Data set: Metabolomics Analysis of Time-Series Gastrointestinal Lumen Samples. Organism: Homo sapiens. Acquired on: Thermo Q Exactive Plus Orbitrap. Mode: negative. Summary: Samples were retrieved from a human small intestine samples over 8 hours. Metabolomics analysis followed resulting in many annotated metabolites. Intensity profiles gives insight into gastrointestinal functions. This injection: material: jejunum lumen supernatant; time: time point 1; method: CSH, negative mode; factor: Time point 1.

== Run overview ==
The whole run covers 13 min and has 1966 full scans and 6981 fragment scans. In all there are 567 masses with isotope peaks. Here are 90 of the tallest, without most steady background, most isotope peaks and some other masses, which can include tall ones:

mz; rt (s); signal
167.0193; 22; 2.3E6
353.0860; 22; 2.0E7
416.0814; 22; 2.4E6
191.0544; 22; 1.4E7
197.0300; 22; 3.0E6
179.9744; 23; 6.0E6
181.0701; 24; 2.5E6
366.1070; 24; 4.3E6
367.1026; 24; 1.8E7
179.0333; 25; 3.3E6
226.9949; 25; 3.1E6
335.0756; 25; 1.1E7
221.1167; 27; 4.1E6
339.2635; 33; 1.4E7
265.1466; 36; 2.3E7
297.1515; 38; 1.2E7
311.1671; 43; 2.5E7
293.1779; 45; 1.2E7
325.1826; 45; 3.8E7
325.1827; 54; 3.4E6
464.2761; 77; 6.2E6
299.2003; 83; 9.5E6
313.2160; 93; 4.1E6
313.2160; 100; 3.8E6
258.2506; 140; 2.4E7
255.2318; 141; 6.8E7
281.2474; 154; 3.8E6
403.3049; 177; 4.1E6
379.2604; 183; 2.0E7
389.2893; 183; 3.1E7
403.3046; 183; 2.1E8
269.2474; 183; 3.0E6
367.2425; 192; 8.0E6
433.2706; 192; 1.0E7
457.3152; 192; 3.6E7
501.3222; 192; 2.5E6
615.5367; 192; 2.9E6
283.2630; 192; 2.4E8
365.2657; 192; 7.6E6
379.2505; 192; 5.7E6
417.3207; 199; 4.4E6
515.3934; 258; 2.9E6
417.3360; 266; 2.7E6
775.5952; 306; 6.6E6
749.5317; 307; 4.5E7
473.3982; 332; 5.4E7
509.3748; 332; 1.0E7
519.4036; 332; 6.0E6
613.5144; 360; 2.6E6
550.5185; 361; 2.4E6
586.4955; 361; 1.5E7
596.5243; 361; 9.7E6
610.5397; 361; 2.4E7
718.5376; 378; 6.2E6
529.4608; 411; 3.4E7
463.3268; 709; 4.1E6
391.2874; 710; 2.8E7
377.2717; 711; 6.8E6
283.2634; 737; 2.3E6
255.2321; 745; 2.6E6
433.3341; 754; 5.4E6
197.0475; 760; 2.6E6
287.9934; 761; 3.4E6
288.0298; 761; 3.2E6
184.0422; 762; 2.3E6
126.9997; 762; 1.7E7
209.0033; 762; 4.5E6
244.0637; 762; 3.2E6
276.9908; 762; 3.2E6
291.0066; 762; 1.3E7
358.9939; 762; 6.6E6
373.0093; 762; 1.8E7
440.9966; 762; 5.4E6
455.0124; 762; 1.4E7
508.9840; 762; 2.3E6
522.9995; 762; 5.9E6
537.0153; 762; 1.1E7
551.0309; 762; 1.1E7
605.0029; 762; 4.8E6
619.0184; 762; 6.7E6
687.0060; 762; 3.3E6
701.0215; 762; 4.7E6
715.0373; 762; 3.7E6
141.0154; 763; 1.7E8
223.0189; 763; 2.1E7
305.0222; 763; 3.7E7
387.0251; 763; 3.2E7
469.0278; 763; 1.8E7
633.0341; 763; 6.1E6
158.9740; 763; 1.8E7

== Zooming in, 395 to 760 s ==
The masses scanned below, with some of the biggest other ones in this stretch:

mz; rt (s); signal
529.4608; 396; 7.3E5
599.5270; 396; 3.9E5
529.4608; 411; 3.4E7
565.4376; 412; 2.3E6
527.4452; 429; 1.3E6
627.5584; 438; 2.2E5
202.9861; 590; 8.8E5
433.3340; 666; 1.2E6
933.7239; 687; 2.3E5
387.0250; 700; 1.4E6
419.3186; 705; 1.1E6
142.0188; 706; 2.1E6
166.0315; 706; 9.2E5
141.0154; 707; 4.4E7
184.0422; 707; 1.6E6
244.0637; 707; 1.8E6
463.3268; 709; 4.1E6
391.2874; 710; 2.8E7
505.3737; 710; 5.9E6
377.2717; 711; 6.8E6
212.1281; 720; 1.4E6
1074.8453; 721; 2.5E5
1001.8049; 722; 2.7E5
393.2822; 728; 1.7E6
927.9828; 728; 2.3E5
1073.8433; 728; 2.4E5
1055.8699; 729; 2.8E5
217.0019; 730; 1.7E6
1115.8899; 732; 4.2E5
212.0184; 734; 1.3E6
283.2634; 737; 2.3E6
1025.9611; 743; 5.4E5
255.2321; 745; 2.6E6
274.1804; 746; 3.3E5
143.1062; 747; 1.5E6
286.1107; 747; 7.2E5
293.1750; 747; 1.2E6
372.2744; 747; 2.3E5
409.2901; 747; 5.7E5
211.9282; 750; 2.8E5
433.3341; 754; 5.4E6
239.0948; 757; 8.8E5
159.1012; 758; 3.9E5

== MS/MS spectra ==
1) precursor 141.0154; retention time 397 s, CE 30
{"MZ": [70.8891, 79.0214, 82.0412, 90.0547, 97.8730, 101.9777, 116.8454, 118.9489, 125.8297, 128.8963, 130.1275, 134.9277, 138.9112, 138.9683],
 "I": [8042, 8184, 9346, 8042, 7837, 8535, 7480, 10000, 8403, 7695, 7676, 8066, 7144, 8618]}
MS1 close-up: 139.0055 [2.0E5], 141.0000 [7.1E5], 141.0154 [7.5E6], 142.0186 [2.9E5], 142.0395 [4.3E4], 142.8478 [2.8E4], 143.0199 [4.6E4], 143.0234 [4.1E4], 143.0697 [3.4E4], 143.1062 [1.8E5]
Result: Reads as inorganic or metal-containing ion. Confidence 0.65.

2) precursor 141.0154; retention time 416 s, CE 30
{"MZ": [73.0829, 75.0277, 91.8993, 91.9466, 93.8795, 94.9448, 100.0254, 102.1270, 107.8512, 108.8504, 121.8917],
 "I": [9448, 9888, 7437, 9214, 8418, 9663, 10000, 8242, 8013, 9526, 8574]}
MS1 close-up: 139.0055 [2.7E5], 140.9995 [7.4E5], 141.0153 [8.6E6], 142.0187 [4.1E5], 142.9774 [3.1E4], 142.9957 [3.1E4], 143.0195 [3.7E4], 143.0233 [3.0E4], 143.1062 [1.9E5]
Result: Reads as inorganic or metal-containing ion. Confidence 0.65.

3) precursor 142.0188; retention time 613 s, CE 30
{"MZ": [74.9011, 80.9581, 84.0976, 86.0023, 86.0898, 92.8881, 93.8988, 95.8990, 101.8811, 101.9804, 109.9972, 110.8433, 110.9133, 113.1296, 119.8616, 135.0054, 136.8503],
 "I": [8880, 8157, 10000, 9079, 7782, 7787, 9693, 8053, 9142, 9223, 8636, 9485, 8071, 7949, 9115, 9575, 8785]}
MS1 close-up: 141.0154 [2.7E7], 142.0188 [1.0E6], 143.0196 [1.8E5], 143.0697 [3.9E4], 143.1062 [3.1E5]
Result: Reads as inorganic or metal-containing ion. Confidence 0.65.

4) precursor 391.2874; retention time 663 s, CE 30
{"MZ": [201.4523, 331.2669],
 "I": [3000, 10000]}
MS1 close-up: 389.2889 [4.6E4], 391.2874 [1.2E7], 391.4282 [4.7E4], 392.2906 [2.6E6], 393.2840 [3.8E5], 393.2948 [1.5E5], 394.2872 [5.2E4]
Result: Ion formula probably C24H39O4-. A better scan would help confirm this.

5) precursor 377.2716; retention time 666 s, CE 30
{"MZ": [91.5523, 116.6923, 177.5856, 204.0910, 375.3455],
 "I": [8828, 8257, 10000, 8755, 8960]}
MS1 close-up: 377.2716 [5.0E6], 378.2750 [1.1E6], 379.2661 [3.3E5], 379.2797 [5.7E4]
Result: Ion formula probably C23H37O4-. A better scan would help confirm this. Much of the strong signal is not assigned to this ion.

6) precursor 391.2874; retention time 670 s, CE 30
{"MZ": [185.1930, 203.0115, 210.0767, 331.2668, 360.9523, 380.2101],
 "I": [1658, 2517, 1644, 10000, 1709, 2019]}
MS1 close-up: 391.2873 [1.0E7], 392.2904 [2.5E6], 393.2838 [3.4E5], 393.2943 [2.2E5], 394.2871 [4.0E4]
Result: Ion formula probably C24H39O4-.

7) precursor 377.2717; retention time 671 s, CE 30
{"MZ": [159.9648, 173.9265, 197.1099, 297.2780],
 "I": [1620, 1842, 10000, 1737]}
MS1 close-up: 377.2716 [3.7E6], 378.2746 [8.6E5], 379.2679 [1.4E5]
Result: Ion formula probably C23H37O4-. Much of the strong signal is not assigned to this ion.

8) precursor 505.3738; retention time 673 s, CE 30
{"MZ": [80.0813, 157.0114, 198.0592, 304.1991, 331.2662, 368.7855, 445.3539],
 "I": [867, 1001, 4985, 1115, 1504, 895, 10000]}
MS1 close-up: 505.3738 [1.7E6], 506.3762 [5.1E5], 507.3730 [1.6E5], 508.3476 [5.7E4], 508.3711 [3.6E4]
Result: Ion formula probably C27H53O8-. A better scan would help confirm this.

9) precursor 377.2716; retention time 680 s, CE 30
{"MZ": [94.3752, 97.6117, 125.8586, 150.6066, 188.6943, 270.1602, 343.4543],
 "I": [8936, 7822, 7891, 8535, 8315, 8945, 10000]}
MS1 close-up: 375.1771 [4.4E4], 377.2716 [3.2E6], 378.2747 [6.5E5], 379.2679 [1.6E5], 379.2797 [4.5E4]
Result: Ion formula probably C23H37O4-. A better scan would help confirm this. Much of the strong signal is not assigned to this ion.

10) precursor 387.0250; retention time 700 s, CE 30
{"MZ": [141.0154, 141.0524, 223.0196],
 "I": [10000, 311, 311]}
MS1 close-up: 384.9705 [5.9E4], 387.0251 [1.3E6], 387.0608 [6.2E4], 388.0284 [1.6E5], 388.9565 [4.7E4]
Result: Reads as salt cluster ion (C10H15O10Na4-). Confidence 0.79.

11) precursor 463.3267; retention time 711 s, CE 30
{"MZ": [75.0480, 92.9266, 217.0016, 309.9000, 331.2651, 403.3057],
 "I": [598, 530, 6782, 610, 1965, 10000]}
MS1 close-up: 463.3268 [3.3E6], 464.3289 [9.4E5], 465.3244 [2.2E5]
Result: Ion formula probably C24H47O8-. A better scan would help confirm this. Confidence 0.80.
Fragment ions: 403.3057: C22H43O6- (C2H4O2 lost)

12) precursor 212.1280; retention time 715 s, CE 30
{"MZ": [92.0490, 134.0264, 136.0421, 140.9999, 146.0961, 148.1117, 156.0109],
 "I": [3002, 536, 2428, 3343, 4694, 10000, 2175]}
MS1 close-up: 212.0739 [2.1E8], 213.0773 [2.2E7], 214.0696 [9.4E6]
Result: No confident formula. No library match. The spectrum may be mixed.

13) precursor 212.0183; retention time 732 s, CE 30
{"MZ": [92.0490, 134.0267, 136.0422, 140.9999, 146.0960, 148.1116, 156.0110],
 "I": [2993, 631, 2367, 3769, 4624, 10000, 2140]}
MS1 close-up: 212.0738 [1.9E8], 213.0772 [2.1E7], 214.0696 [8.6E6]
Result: No confident formula. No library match. The spectrum may be mixed.

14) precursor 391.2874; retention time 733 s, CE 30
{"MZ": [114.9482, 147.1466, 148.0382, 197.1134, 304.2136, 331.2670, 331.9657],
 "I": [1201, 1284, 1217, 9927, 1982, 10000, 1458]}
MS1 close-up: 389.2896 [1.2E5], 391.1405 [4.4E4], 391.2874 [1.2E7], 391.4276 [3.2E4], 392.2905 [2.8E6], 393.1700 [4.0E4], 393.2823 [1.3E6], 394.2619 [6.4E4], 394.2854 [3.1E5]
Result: Ion formula probably C24H39O4-. A better scan would help confirm this. Much of the strong signal is not assigned to this ion.

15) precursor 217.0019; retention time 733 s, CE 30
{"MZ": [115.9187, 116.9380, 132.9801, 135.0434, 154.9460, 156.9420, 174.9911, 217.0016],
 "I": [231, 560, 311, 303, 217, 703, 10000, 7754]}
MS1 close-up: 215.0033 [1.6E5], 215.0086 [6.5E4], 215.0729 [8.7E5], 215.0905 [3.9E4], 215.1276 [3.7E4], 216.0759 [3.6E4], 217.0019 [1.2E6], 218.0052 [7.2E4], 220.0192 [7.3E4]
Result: Formula candidates: C6H6N2O5P-, score 0.14. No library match.

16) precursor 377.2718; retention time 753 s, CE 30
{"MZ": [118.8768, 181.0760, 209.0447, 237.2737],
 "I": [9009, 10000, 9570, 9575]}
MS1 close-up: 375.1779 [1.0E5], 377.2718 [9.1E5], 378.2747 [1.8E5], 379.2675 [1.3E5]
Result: Ion formula probably C24H33N4-. Much of the strong signal is not assigned to this ion.

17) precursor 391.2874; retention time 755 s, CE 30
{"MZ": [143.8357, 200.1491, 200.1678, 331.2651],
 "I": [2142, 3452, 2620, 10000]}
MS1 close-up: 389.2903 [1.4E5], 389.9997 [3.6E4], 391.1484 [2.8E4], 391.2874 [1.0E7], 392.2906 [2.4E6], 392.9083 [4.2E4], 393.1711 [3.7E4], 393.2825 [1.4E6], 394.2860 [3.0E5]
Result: Ion formula probably C24H39O4-. A better scan would help confirm this.

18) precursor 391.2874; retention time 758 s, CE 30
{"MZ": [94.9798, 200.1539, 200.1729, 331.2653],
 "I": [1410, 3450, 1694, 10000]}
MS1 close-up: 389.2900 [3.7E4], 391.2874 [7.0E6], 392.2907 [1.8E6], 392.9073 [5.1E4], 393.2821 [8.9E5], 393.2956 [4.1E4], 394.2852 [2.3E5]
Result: Ion formula probably C24H39O4-.

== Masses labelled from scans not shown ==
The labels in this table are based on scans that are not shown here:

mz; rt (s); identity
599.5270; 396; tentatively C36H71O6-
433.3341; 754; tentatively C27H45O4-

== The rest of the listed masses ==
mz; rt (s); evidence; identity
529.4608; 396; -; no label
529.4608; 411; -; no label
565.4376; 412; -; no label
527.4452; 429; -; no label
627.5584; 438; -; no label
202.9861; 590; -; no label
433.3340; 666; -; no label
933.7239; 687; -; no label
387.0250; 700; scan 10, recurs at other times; probably a salt cluster ion (perhaps background, or a peak's tail)
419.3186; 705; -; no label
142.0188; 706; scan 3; probably an inorganic or metal-containing ion
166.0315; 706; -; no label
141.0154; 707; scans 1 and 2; probably an inorganic or metal-containing ion
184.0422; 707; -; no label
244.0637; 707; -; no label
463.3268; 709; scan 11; tentatively C24H47O8-
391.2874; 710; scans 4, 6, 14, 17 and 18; tentatively C24H39O4-
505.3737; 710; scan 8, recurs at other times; tentatively C27H53O8- (perhaps background, or a peak's tail)
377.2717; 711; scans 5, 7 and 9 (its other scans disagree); tentatively C23H37O4- (the spectrum may be mixed)
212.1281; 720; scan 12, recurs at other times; no label (perhaps background, or a peak's tail)
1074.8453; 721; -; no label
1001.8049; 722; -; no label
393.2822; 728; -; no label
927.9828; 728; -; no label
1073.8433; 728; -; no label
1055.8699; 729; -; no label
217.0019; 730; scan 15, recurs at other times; no label (perhaps background, or a peak's tail)
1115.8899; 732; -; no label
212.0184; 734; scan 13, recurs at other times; no label (perhaps background, or a peak's tail)
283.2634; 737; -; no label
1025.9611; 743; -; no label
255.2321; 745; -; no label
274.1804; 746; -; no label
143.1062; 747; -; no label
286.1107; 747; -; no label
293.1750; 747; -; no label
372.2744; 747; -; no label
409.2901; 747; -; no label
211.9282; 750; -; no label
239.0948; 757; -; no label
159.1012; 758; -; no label